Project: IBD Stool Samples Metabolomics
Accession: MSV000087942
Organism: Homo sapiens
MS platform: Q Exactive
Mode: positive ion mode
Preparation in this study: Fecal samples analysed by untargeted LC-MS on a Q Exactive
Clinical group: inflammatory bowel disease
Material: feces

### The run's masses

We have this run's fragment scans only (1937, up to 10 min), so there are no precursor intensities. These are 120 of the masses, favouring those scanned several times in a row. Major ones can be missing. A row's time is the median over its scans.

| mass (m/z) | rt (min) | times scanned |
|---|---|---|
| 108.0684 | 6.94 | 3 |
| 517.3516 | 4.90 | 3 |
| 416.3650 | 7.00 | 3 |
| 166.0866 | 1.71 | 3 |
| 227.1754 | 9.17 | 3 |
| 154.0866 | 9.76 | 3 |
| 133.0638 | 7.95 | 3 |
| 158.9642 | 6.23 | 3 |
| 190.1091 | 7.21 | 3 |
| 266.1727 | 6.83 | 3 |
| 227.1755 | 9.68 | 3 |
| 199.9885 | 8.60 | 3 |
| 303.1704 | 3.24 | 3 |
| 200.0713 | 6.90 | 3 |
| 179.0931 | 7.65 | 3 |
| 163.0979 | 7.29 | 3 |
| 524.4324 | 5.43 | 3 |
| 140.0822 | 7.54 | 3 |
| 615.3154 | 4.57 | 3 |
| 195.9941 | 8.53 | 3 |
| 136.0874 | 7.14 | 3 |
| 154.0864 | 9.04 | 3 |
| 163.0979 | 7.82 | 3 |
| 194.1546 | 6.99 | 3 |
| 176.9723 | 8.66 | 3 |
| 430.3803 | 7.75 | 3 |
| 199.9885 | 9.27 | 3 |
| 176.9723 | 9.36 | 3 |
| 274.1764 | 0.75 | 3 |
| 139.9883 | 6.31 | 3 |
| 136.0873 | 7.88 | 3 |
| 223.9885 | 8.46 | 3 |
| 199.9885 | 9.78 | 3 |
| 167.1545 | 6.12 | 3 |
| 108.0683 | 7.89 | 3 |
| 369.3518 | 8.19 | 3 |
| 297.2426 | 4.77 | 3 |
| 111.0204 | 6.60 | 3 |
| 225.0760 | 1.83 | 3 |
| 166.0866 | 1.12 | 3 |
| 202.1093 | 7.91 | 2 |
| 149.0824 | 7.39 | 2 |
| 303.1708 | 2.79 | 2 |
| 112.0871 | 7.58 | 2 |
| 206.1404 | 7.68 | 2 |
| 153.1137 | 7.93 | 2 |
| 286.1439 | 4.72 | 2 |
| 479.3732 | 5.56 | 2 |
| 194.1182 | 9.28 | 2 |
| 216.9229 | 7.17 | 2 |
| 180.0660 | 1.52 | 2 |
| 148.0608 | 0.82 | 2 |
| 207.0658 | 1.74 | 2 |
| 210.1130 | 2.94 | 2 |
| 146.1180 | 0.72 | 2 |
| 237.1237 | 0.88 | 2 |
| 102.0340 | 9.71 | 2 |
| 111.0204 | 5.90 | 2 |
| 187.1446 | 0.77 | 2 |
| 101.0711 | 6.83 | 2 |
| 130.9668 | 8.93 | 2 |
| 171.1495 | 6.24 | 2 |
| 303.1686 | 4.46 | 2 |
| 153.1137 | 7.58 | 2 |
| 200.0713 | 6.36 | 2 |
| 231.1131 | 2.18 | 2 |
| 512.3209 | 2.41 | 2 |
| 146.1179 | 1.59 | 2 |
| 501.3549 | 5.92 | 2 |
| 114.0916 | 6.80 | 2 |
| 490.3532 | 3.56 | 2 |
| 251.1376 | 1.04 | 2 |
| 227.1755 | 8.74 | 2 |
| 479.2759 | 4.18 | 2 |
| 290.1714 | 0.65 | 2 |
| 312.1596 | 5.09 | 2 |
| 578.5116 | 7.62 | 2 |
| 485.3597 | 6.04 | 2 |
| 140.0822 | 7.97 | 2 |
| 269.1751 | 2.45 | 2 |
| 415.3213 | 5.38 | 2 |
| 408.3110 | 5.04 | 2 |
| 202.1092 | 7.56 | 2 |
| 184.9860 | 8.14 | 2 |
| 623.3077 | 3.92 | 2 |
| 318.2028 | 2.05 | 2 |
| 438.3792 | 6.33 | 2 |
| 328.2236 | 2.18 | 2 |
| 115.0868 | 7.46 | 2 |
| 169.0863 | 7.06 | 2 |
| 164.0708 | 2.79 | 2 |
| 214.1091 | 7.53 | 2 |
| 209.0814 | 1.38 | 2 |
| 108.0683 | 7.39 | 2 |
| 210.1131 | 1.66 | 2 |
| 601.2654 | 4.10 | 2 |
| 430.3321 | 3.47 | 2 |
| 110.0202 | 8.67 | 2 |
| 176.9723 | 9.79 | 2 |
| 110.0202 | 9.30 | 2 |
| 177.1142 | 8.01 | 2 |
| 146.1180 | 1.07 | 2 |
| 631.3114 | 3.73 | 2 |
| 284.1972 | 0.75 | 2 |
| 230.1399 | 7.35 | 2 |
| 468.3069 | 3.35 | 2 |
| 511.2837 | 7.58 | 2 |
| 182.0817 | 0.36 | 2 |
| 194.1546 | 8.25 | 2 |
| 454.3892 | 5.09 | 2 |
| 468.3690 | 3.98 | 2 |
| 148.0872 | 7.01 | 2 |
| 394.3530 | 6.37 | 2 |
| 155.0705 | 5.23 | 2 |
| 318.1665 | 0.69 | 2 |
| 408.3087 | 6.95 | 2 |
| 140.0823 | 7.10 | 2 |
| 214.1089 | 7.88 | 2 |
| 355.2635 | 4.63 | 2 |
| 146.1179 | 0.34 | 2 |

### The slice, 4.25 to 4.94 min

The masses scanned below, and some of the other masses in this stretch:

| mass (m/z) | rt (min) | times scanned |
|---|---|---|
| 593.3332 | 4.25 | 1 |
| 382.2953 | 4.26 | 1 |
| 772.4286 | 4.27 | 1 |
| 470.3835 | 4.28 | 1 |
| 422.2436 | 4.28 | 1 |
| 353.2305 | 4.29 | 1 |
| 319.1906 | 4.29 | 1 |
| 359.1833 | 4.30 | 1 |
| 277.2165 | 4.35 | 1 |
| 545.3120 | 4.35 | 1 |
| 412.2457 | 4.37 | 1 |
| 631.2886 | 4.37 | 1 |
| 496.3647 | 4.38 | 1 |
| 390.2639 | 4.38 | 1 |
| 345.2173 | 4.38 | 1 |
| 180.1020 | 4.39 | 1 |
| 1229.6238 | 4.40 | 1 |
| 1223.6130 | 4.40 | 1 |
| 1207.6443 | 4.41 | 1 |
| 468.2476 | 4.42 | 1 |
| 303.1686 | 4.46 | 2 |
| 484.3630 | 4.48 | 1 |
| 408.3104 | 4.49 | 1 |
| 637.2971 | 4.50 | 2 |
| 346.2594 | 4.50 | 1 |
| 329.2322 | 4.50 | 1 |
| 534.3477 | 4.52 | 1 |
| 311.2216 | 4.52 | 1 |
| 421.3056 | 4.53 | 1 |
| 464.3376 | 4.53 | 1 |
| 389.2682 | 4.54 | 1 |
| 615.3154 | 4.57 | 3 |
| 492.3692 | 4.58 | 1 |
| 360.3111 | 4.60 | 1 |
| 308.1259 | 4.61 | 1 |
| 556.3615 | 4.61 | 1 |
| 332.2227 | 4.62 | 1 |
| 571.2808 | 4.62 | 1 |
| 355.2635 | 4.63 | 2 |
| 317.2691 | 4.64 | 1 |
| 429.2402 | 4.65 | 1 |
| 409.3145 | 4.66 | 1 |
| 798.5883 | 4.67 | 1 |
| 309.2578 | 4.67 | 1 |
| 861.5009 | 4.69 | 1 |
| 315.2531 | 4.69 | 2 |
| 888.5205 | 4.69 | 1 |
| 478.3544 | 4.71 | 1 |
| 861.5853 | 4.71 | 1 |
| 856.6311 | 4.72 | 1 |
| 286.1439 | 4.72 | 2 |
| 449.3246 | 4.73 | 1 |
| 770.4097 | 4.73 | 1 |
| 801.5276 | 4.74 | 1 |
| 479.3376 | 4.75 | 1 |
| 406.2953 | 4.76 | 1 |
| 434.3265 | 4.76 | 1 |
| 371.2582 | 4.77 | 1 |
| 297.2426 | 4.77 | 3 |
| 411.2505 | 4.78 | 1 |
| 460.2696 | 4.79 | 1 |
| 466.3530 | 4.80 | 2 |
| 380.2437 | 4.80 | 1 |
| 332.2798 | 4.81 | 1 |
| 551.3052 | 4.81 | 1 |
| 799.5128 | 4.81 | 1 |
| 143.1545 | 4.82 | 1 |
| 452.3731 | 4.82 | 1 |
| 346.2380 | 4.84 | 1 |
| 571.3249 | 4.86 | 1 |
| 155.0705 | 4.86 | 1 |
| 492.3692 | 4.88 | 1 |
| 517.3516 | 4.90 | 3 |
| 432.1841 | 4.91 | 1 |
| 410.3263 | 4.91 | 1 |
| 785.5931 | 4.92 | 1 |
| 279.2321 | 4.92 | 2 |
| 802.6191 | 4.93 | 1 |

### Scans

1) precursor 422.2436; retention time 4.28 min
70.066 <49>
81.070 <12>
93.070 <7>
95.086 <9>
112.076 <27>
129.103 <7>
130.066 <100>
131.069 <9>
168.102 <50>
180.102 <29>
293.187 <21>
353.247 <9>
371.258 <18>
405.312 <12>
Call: C25H32N3O3+; most likely C25H31N3O3 as [M+H]+. No structure assigned. This scan alone may not settle the call. (p = 0.82).
Peak formulas, by exact mass:
70.066 C4H8N+
81.070 C6H9+
93.070 C7H9+
95.086 C7H11+
112.076 C6H10NO+
129.103 C6H13N2O+
130.066 C9H8N+
168.102 C9H14NO2+
180.102 C10H14NO2+
293.187 C16H25N2O3+

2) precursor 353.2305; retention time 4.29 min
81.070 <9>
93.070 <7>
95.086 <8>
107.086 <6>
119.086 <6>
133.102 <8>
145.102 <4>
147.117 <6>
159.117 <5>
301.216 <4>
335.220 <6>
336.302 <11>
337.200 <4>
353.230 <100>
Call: Ion formula probably C18H34NaO5+. This scan alone may not settle the call. (p = 0.73).
Peak formulas, by exact mass:
81.070 C6H9+
93.070 C7H9+
95.086 C7H11+
107.086 C8H11+
119.086 C9H11+
133.102 C10H13+
145.102 C11H13+
147.117 C11H15+
159.117 C12H15+
335.220 C18H32NaO4+ (H2O lost)
337.200 C17H30NaO5+ (CH4 lost)
353.230 C18H34NaO5+ (precursor)

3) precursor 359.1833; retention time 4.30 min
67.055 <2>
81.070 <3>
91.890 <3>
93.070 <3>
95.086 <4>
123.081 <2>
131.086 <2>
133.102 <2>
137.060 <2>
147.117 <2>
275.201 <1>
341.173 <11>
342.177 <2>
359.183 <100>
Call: Ion formula probably C19H28NaO5+. (p = 0.81).
Peak formulas, by exact mass:
67.055 C5H7+
81.070 C6H9+
93.070 C7H9+
95.086 C7H11+
123.081 C8H11O+
131.086 C10H11+
133.102 C10H13+
137.060 C8H9O2+
147.117 C11H15+
275.201 C18H27O2+ (CHNaO3 lost)
341.173 C19H26NaO4+ (H2O lost)
359.183 C19H28NaO5+ (precursor)

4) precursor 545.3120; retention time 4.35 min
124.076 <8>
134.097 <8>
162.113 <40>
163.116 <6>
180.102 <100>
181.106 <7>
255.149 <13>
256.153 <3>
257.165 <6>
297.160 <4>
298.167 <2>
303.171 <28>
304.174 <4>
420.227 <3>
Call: Ion formula probably C32H41N4O4+. (p = 0.72).
Peak formulas, by exact mass:
124.076 C7H10NO+
134.097 C9H12N+
162.113 C7H16NO3+
180.102 C10H14NO2+
255.149 C16H19N2O+
257.165 C16H21N2O+
297.160 C18H21N2O2+
303.171 C17H23N2O3+

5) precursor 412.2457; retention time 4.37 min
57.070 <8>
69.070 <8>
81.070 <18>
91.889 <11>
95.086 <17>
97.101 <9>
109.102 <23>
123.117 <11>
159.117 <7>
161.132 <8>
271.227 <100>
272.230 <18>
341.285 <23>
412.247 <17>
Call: [M+H]+ of LPE 13:0, C18H38NO7P (rule-based lipid annotation).
Peak formulas, by exact mass:
57.070 C4H9+
69.070 C5H9+
81.070 C6H9+
95.086 C7H11+
97.101 C7H13+
109.102 C8H13+
123.117 C9H15+
159.117 C12H15+
161.132 C12H17+
271.227 C16H31O3+
412.247 C18H39NO7P+ (precursor)

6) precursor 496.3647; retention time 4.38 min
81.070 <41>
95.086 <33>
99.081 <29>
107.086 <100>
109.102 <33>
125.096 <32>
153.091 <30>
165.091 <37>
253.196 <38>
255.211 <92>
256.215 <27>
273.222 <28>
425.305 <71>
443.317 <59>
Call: C28H50NO6+; most likely C28H46O6 as [M+NH4]+. No structure assigned. (p = 0.96). Class: Steroids and steroid derivatives.
Peak formulas, by exact mass:
81.070 C6H9+
95.086 C7H11+
99.081 C6H11O+
107.086 C8H11+
109.102 C8H13+
125.096 C8H13O+
153.091 C9H13O2+
165.091 C10H13O2+
253.196 C19H25+
255.211 C19H27+
273.222 C19H29O+
425.305 C28H41O3+
443.317 C28H43O4+ (2 H2O + NH3 lost)

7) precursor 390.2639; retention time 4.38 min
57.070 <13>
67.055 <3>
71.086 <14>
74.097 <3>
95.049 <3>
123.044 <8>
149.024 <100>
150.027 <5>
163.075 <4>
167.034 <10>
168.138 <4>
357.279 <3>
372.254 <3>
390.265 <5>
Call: The ion is C23H36NO4+. (p = 0.93).
Peak formulas, by exact mass:
57.070 C4H9+
71.086 C5H11+
123.044 C7H7O2+
149.024 C8H5O3+
167.034 C8H7O4+
168.138 C10H18NO+
390.265 C23H36NO4+ (precursor)

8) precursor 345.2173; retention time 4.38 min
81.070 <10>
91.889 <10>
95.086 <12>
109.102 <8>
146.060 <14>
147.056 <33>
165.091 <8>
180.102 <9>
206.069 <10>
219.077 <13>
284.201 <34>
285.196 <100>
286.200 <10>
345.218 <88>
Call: C20H29N2O3+; most likely C20H28N2O3 as [M+H]+. No structure assigned. This scan alone may not settle the call. (p = 0.80).
Peak formulas, by exact mass:
81.070 C6H9+
95.086 C7H11+
109.102 C8H13+
146.060 C9H8NO+
147.056 C8H7N2O+
165.091 C10H13O2+
180.102 C10H14NO2+
219.077 C11H11N2O3+
284.201 C19H26NO+ (CH3NO2 lost)
285.196 C18H25N2O+ (C2H4O2 lost)
345.218 C20H29N2O3+ (precursor)

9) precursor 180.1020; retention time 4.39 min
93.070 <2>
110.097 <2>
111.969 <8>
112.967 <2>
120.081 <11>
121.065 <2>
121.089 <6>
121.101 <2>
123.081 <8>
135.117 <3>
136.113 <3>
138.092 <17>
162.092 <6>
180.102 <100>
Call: The ion is C10H14NO2+. This scan alone may not settle the call. (p = 0.97).
Peak formulas, by exact mass:
93.070 C7H9+ (C3H5NO2 lost)
110.097 C7H12N+ (C3H2O2 lost)
120.081 C8H10N+ (C2H4O2 lost)
121.065 C8H9O+ (C2H5NO lost)
121.089 C8H11N+•
121.101 C9H13+ (CHNO2 lost)
123.081 C8H11O+ (C2H3NO lost)
136.113 C9H14N+ (CO2 lost)
138.092 C8H12NO+ (C2H2O lost)
162.092 C10H12NO+ (H2O lost)
180.102 C10H14NO2+ (precursor)

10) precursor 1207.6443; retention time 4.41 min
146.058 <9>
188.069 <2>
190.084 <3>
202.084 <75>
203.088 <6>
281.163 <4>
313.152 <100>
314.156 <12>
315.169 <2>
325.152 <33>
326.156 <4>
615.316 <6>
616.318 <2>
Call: Ion formula probably C66H88N8NaO12+. (p = 0.58).
Peak formulas, by exact mass:
146.058 C7H9NNaO+

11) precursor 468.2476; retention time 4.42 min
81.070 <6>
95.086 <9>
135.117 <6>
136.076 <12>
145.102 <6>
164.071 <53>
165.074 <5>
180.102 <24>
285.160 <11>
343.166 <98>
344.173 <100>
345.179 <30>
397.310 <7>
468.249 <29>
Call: Low-mass fragments fit 145.102 C11H13+, 136.076 C8H10NO+, 135.117 C10H15+, 95.086 C7H11+, 81.070 C6H9+.

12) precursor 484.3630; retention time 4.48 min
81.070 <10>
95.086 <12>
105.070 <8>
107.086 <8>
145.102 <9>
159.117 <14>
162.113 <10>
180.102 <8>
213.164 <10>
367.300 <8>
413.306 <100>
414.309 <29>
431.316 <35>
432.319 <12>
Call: C27H50NO6+; most likely C27H46O6 as [M+NH4]+. No structure assigned. (p = 0.94). Class: Steroids and steroid derivatives.
Peak formulas, by exact mass:
81.070 C6H9+
95.086 C7H11+
105.070 C8H9+
107.086 C8H11+
145.102 C11H13+
159.117 C12H15+
162.113 C7H16NO3+
180.102 C10H14NO2+
213.164 C16H21+
367.300 C26H39O+
413.306 C27H41O3+
431.316 C27H43O4+ (2 H2O + NH3 lost)
Possible structures for C27H46O6 [M+NH4]+ (probability):
CC(CCC(O)C(C)C(=O)O)C1CCC2C3C(O)CC4CC(O)CCC4(C)C3CC(O)C12C 0.16
CC(CCCC(CO)C(=O)O)C1CCC2C3C(O)CC4CC(O)CCC4(C)C3CC(O)C12C 0.15
CC(CC(O)CC(C)C1CCC2C3C(O)CC4CC(O)CCC4(C)C3CC(O)C12C)C(=O)O 0.09
CC(CCCC(C)C1CCC2C3C(O)C(O)C4CC(O)CCC4(C)C3CC(O)C12C)C(=O)O 0.04
CC(CCC(O)C(C)C1CCC2C3C(O)CC4CC(O)CCC4(C)C3CC(O)C12C)C(=O)O 0.03
not listed 0.53

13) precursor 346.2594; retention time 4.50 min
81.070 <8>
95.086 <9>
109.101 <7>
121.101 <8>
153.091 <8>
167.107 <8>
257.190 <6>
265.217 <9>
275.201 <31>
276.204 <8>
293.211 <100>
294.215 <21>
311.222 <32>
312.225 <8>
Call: C18H36NO5+; most likely C18H32O5 as [M+NH4]+. No structure assigned. (p = 1.00). Class: Fatty Acyls.
Peak formulas, by exact mass:
81.070 C6H9+
95.086 C7H11+
109.101 C8H13+
121.101 C9H13+
153.091 C9H13O2+
167.107 C10H15O2+
257.190 C18H25O+
265.217 C17H29O2+
275.201 C18H27O2+
293.211 C18H29O3+ (2 H2O + NH3 lost)
311.222 C18H31O4+ (H2O + NH3 lost)

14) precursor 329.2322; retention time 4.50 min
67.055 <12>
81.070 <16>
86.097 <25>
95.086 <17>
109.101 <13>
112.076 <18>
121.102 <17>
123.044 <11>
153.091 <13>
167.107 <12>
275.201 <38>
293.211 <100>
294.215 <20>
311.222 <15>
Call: Comes out with scan 13, and the two masses fit one molecule, C18H32O5, as [M+NH4]+ there and [M+H]+ here. Going by this scan only: Neutral losses: H2O to 311.222, 2 H2O to 293.211, 3 H2O to 275.201. Low-mass fragments fit 167.107 C10H15O2+, 123.044 C7H7O2+, 121.102 C9H13+, 112.076 C6H10NO+, 109.101 C8H13+, 95.086 C7H11+, 86.097 C5H12N+, 81.070 C6H9+, 67.055 C5H7+. Commonly read as 86.097 (leucine or isoleucine immonium), though other structures fit.

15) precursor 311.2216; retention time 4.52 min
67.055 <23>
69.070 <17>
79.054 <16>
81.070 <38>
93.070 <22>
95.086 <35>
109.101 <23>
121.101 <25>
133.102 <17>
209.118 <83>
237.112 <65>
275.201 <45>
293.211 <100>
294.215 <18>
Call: Comes out with scan 13, and the two masses fit one molecule, C18H32O5, as [M+NH4]+ there and [M+H-H2O]+ here. That would make the ion C18H31O4+.
Peak formulas, by exact mass:
67.055 C5H7+
69.070 C5H9+
79.054 C6H7+
81.070 C6H9+
93.070 C7H9+
95.086 C7H11+
109.101 C8H13+
121.101 C9H13+
133.102 C10H13+
209.118 C12H17O3+
275.201 C18H27O2+ (2 H2O lost)
293.211 C18H29O3+ (H2O lost)

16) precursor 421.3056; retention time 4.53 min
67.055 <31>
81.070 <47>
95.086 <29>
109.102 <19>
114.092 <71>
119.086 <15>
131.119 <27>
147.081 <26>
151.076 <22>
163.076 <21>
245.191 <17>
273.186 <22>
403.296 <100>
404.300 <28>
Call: C24H41N2O4+; most likely C24H40N2O4 as [M+H]+. No structure assigned. (p = 0.80).
Peak formulas, by exact mass:
67.055 C5H7+
81.070 C6H9+
95.086 C7H11+
109.102 C8H13+
114.092 C6H12NO+
119.086 C9H11+
131.119 C6H15N2O+
147.081 C10H11O+
151.076 C9H11O2+
163.076 C10H11O2+
245.191 C17H25O+
273.186 C18H25O2+
403.296 C24H39N2O3+ (H2O lost)

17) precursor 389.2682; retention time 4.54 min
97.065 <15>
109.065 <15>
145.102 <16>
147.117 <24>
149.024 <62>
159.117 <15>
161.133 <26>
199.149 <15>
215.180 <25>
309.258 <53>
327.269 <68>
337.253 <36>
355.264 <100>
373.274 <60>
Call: The ion is C24H37O4+. (p = 1.00). Class: Steroids and steroid derivatives.
Peak formulas, by exact mass:
97.065 C6H9O+
109.065 C7H9O+
145.102 C11H13+
147.117 C11H15+
149.024 C8H5O3+
159.117 C12H15+
161.133 C12H17+
199.149 C15H19+
215.180 C16H23+
309.258 C23H33+ (CH4O4 lost)
327.269 C23H35O+ (CH2O3 lost)

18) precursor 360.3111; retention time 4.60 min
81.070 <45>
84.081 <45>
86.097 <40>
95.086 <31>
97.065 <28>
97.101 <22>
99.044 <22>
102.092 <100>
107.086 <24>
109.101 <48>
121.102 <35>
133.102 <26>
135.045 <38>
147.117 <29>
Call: Ion formula probably C20H42NO4+. (p = 0.62).
Peak formulas, by exact mass:
81.070 C6H9+
84.081 C5H10N+
86.097 C5H12N+
95.086 C7H11+
97.065 C6H9O+
97.101 C7H13+
99.044 C5H7O2+
102.092 C5H12NO+
107.086 C8H11+
109.101 C8H13+
121.102 C9H13+
133.102 C10H13+
147.117 C11H15+

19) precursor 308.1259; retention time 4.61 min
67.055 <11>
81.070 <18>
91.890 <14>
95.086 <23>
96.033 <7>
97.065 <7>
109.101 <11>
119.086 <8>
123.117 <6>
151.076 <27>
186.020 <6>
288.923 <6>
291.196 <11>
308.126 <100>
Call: Likely Piperine, O=C(C=CC=Cc1ccc2c(c1)OCO2)N1CCCCC1 (C17H19NO3, [M+Na]+). (p = 0.86). Class: Benzodioxoles. This ion alone may not settle the call.
Peak formulas, by exact mass:
67.055 C5H7+
81.070 C6H9+
95.086 C7H11+
97.065 C6H9O+
109.101 C8H13+
119.086 C9H11+
123.117 C9H15+
151.076 C9H11O2+
308.126 C17H19NNaO3+ (precursor)

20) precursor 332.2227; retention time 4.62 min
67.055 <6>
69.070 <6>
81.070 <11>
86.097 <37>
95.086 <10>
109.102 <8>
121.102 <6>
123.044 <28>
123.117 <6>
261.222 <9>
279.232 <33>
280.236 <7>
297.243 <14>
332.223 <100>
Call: The ion is C20H30NO3+. (p = 0.99).
Peak formulas, by exact mass:
67.055 C5H7+
69.070 C5H9+
81.070 C6H9+
86.097 C5H12N+
95.086 C7H11+
109.102 C8H13+
121.102 C9H13+
123.044 C7H7O2+
123.117 C9H15+
261.222 C18H29O+ (C2HNO2 lost)
332.223 C20H30NO3+ (precursor)

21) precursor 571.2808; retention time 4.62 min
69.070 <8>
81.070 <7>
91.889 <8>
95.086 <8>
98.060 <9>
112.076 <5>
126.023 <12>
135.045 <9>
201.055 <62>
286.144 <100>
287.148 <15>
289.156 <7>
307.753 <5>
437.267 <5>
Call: Elutes with scan 19, and together they fit one molecule, C17H19NO3, as [M+Na]+ there and [2M+H]+ here. So this ion is probably C34H39N2O6+.
Peak formulas, by exact mass:
69.070 C5H9+
81.070 C6H9+
95.086 C7H11+
98.060 C5H8NO+
112.076 C6H10NO+
135.045 C8H7O2+
201.055 C12H9O3+
286.144 C17H20NO3+
289.156 C16H21N2O3+

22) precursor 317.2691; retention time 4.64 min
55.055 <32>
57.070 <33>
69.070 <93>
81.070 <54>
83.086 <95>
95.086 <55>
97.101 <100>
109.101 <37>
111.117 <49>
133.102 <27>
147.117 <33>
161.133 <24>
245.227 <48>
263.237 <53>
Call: C18H37O4+; most likely C18H36O4 as [M+H]+. No structure assigned. (p = 0.97). Class: Fatty Acyls.
Peak formulas, by exact mass:
55.055 C4H7+
57.070 C4H9+
69.070 C5H9+
81.070 C6H9+
83.086 C6H11+
95.086 C7H11+
97.101 C7H13+
109.101 C8H13+
111.117 C8H15+
133.102 C10H13+
147.117 C11H15+
161.133 C12H17+
245.227 C18H29+
263.237 C18H31O+ (3 H2O lost)

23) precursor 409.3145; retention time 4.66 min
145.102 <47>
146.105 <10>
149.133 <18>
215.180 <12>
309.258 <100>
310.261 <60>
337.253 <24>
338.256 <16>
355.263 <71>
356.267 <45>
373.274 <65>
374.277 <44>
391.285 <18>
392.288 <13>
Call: Tentatively 7alpha-hydroxy-3-oxo-5beta-cholan-24-oate, CC(CCC(=O)O)C1CCC2C3C(O)CC4CC(=O)CCC4(C)C3CCC12C or a related isomer (C24H38O4, [M+NH4]+). (p = 0.64) Class: Steroids and steroid derivatives. What was isolated is the M+1 isotope of that ion.

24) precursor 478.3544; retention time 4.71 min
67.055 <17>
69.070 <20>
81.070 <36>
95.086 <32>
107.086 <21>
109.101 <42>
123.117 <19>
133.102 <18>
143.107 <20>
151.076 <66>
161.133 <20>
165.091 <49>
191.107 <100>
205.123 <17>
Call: C28H48NO5+; most likely C28H44O5 as [M+NH4]+. No structure assigned. (p = 0.95). Class: Prenol lipids.
Peak formulas, by exact mass:
67.055 C5H7+
69.070 C5H9+
81.070 C6H9+
95.086 C7H11+
107.086 C8H11+
109.101 C8H13+
123.117 C9H15+
133.102 C10H13+
143.107 C8H15O2+
151.076 C9H11O2+
161.133 C12H17+
165.091 C10H13O2+
191.107 C12H15O2+
205.123 C13H17O2+

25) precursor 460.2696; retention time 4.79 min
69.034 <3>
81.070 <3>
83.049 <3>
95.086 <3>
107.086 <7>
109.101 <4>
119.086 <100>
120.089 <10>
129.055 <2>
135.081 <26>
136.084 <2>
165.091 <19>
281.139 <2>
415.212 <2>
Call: Ranked ion formulas (unconfirmed): C26H38NO6+, score 0.83. Assuming C26H38NO6+: fragment formulas: 165.091 C10H13O2+, 135.081 C9H11O+, 119.086 C9H11+, 107.086 C8H11+. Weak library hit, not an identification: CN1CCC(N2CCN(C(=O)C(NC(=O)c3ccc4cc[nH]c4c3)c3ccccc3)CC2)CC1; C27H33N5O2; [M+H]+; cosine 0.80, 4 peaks.

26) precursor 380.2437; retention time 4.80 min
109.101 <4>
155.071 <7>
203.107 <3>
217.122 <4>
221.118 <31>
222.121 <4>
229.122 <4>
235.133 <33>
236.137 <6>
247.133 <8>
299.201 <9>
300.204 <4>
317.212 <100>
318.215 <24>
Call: C21H34NO5+; most likely C21H30O5 as [M+NH4]+. No structure assigned. (p = 0.96). Class: Prenol lipids.
Peak formulas, by exact mass:
155.071 C8H11O3+
221.118 C13H17O3+
235.133 C14H19O3+
247.133 C15H19O3+
299.201 C20H27O2+
317.212 C20H29O3+ (CH5NO2 lost)

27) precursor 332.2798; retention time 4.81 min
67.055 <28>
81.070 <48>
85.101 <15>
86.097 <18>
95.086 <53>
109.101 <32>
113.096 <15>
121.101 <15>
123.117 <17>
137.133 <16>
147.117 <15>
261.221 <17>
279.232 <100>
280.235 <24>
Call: C18H38NO4+; most likely C18H34O4 as [M+NH4]+. No structure assigned. (p = 0.96).
Peak formulas, by exact mass:
67.055 C5H7+
81.070 C6H9+
85.101 C6H13+
95.086 C7H11+
109.101 C8H13+
113.096 C7H13O+
121.101 C9H13+
123.117 C9H15+
137.133 C10H17+
147.117 C11H15+
261.221 C18H29O+
279.232 C18H31O2+ (2 H2O + NH3 lost)

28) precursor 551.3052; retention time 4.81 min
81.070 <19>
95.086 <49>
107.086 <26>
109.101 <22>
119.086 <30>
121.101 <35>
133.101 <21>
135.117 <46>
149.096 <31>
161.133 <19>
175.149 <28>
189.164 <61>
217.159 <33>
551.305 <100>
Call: C30H47O7S+; most likely C30H46O7S as [M+H]+. No structure assigned. (p = 0.93). Class: Prenol lipids.
Peak formulas, by exact mass:
81.070 C6H9+
95.086 C7H11+
107.086 C8H11+
109.101 C8H13+
119.086 C9H11+
121.101 C9H13+
133.101 C10H13+
135.117 C10H15+
149.096 C10H13O+
161.133 C12H17+
175.149 C13H19+
189.164 C14H21+
217.159 C15H21O+
551.305 C30H47O7S+ (precursor)
Possible structures for C30H46O7S [M+H]+ (probability):
CC1(C(=O)O)CCC2(C)CCC3(C)C(=CC(=O)C4C5(C)CCC(OS(=O)(=O)O)C(C)(C)C5CCC43C)C2C1 (in silico) 0.19
not listed 0.81

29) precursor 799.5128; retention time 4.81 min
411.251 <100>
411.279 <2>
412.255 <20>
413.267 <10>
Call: The ion is C48H72NaO8+. (p = 1.00). Class: Steroids and steroid derivatives.
Peak formulas, by exact mass:
411.251 C24H36NaO4+
413.267 C24H38NaO4+

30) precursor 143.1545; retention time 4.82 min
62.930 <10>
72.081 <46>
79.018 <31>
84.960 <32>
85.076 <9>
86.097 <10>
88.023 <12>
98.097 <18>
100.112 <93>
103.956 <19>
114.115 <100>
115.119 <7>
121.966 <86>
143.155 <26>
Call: C8H19N2+; most likely C8H18N2 as [M+H]+. No structure assigned. (p = 0.81).
Peak formulas, by exact mass:
72.081 C4H10N+ (C4H9N lost)
85.076 C4H9N2+ (C4H10 lost)
86.097 C5H12N+ (C3H7N lost)
98.097 C6H12N+ (C2H7N lost)
100.112 C6H14N+ (C2H5N lost)
143.155 C8H19N2+ (precursor)

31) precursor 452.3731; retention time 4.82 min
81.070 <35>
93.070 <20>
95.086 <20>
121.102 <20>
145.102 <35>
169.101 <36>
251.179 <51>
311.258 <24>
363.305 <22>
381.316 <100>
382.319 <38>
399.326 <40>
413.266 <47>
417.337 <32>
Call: C27H50NO4+; most likely C27H46O4 as [M+NH4]+. No structure assigned. (p = 0.87). Class: Steroids and steroid derivatives.
Peak formulas, by exact mass:
81.070 C6H9+
93.070 C7H9+
95.086 C7H11+
121.102 C9H13+
145.102 C11H13+
169.101 C13H13+
311.258 C19H35O3+
363.305 C27H39+
381.316 C27H41O+
399.326 C27H43O2+ (2 H2O + NH3 lost)
417.337 C27H45O3+ (H2O + NH3 lost)
Possible structures for C27H46O4 [M+NH4]+ (probability):
CC(CO)CCCC(C)C1CCC2C3C(O)C=C4CC(O)CCC4(C)C3CC(O)C12C 0.08
5-Cholestene-3beta,7alpha,12alpha,25-tetrol, CC(CCCC(C)(C)O)C1CCC2C3C(O)C=C4CC(O)CCC4(C)C3CC(O)C12C 0.05
not listed 0.87

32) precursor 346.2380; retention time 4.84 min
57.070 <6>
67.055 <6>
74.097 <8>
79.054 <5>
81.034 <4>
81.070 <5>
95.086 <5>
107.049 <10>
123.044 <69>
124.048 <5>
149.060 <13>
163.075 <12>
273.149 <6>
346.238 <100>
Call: C21H32NO3+; most likely C21H31NO3 as [M+H]+. No structure assigned. (p = 0.95). Class: Phenols.
Peak formulas, by exact mass:
57.070 C4H9+
67.055 C5H7+
74.097 C4H12N+
79.054 C6H7+
81.034 C5H5O+
81.070 C6H9+
95.086 C7H11+
107.049 C7H7O+
123.044 C7H7O2+
149.060 C9H9O2+
163.075 C10H11O2+
273.149 C17H21O3+ (C4H11N lost)
346.238 C21H32NO3+ (precursor)
Possible structures for C21H31NO3 [M+H]+ (probability):
CC(C)CNC(=O)C=CC=CCCCCCCc1ccc(O)c(O)c1 (in silico) 0.21
not listed 0.79

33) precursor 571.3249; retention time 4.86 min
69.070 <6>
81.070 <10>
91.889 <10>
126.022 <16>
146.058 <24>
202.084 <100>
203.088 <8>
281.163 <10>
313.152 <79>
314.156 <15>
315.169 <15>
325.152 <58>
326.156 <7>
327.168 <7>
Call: Low-mass fragments fit 81.070 C6H9+, 69.070 C5H9+.

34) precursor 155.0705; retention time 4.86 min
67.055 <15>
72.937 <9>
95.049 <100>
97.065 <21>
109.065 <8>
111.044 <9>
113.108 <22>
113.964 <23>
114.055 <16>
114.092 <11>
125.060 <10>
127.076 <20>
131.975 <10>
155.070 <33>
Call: C8H11O3+; most likely C8H10O3 as [M+H]+. No structure assigned. (p = 0.72).
Peak formulas, by exact mass:
67.055 C5H7+ (C3H4O3 lost)
95.049 C6H7O+ (C2H4O2 lost)
97.065 C6H9O+ (C2H2O2 lost)
109.065 C7H9O+ (CH2O2 lost)
111.044 C6H7O2+ (C2H4O lost)
125.060 C7H9O2+ (CH2O lost)
127.076 C7H11O2+ (CO lost)
155.070 C8H11O3+ (precursor)

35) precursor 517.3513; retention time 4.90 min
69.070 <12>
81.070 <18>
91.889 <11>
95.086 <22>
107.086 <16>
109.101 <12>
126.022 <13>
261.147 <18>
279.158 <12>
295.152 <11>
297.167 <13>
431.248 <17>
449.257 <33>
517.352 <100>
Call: C29H50NaO6+; most likely C29H50O6 as [M+Na]+. No structure assigned. This ion alone may not settle the call. (p = 0.75).
Peak formulas, by exact mass:
69.070 C5H9+
81.070 C6H9+
95.086 C7H11+
107.086 C8H11+
109.101 C8H13+
261.147 C14H22NaO3+
279.158 C14H24NaO4+
295.152 C14H24NaO5+
297.167 C14H26NaO5+
517.352 C29H50NaO6+ (precursor)

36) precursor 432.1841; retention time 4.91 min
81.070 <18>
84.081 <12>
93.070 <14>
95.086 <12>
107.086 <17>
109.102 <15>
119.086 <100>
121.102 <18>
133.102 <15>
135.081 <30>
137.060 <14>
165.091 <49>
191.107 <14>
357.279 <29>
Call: Ranked ion formulas (unconfirmed): C23H30NO5S+, score 0.77. Top candidate: [M+H]+ of C23H29NO5S. Assuming C23H30NO5S+: assigned ions: 191.107 C12H15O2+, 165.091 C10H13O2+, 137.060 C8H9O2+, 135.081 C9H11O+, 133.102 C10H13+, 121.102 C9H13+, 119.086 C9H11+, 109.102 C8H13+, 107.086 C8H11+, 95.086 C7H11+, 93.070 C7H9+, 84.081 C5H10N+, 81.070 C6H9+.

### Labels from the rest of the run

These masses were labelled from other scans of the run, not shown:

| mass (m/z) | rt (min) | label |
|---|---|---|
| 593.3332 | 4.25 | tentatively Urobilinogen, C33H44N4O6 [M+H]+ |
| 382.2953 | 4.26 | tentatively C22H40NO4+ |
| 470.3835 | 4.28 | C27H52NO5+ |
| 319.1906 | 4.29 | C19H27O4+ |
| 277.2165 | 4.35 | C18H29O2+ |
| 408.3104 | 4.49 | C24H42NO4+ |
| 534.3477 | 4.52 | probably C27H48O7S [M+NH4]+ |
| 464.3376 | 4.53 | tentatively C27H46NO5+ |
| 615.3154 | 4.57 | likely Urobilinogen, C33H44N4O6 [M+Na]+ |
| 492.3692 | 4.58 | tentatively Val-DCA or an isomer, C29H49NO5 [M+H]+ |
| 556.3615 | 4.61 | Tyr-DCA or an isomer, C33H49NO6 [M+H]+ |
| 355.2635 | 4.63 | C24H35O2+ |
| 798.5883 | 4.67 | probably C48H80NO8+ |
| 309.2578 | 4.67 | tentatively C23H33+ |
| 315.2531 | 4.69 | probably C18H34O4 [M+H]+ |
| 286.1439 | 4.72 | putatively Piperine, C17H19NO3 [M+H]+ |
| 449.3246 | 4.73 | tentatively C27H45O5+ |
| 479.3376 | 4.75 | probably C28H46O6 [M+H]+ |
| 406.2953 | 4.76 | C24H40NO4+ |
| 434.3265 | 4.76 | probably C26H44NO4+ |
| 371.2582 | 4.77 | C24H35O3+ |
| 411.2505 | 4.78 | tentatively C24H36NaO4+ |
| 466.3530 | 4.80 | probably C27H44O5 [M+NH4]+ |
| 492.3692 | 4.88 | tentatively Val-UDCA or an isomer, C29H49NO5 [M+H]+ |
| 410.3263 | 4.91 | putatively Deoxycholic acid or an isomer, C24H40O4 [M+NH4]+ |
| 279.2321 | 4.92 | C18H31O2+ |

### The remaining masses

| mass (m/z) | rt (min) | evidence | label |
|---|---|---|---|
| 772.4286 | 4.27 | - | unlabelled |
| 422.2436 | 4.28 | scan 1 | probably C25H31N3O3 [M+H]+ |
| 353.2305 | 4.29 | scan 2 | tentatively C18H34NaO5+ |
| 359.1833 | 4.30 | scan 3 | tentatively C19H28NaO5+ |
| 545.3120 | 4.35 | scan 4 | tentatively C32H41N4O4+ |
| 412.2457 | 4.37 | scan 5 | LPE 13:0, C18H38NO7P [M+H]+ |
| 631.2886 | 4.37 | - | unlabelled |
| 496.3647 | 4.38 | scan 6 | probably C28H46O6 [M+NH4]+ |
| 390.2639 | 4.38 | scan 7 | C23H36NO4+ |
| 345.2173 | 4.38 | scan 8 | probably C20H28N2O3 [M+H]+ |
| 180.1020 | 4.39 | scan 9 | probably C10H14NO2+ |
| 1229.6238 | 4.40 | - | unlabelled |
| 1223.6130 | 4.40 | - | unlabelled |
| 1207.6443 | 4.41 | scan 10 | tentatively C66H88N8NaO12+ |
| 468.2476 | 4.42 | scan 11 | unlabelled |
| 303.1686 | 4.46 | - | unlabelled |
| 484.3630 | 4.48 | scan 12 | probably C27H46O6 [M+NH4]+ |
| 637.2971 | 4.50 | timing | probably [M+2Na-H]+ of the molecule that gives 615.3154 (likely Urobilinogen) |
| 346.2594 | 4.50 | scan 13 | probably C18H32O5 [M+NH4]+ |
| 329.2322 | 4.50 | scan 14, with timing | probably [M+H]+ of the molecule that gives 346.2594 (C18H32O5) |
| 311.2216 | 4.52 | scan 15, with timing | probably [M+H-H2O]+ of the molecule that gives 346.2594 (C18H32O5) |
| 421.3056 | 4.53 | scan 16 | probably C24H40N2O4 [M+H]+ |
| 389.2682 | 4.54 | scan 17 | C24H37O4+ |
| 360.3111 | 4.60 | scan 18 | tentatively C20H42NO4+ |
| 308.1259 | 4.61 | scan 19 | likely Piperine, C17H19NO3 [M+Na]+ |
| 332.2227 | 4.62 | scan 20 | C20H30NO3+ |
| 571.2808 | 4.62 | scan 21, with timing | probably [2M+H]+ of the molecule that gives 308.1259 (likely Piperine) |
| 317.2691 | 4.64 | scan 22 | probably C18H36O4 [M+H]+ |
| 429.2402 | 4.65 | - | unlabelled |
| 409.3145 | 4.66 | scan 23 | perhaps an isotope peak of C24H42NO4+ |
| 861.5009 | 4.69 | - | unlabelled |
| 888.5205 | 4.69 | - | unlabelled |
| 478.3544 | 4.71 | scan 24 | probably C28H44O5 [M+NH4]+ |
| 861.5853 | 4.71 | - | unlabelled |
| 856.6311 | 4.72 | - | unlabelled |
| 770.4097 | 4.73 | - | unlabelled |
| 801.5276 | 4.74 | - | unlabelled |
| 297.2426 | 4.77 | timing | probably [M+H-H2O]+ of the molecule that gives 332.2798 (C18H34O4) |
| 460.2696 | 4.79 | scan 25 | unlabelled |
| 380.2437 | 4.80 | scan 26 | probably C21H30O5 [M+NH4]+ |
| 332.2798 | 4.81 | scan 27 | probably C18H34O4 [M+NH4]+ |
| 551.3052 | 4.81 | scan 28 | probably C30H46O7S [M+H]+ |
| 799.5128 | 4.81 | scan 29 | C48H72NaO8+ |
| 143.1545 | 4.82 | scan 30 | probably C8H18N2 [M+H]+ |
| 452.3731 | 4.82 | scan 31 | probably C27H46O4 [M+NH4]+ |
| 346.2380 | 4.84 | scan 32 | probably C21H31NO3 [M+H]+ |
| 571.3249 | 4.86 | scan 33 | unlabelled |
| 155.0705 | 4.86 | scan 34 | probably C8H10O3 [M+H]+ |
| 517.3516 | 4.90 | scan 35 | probably C29H50O6 [M+Na]+ |
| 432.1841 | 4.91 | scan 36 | unlabelled |
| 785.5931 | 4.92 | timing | probably [2M+H]+ of the molecule that gives 410.3263 (putatively Deoxycholic acid or an isomer) |
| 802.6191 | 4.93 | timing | probably [2M+NH4]+ of the molecule that gives 410.3263 (putatively Deoxycholic acid or an isomer) |

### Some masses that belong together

- At 4.50 min, 3 masses probably come from one molecule, C18H32O5: 346.2594 [M+NH4]+, 329.2322 [M+H]+ and 311.2216 [M+H-H2O]+.
- At 4.57 min, 2 masses probably come from one molecule, likely Urobilinogen (C33H44N4O6): 615.3154 [M+Na]+ and 637.2971 [M+2Na-H]+.
- At 4.61 min, 2 masses probably come from one molecule, likely Piperine (C17H19NO3): 308.1259 [M+Na]+ and 571.2808 [2M+H]+.
- At 4.81 min, 2 masses probably come from one molecule, C18H34O4: 332.2798 [M+NH4]+ and 297.2426 [M+H-H2O]+.
- At 4.91 min, 3 masses probably come from one molecule, putatively Deoxycholic acid or an isomer (C24H40O4): 410.3263 [M+NH4]+, 785.5931 [2M+H]+ and 802.6191 [2M+NH4]+.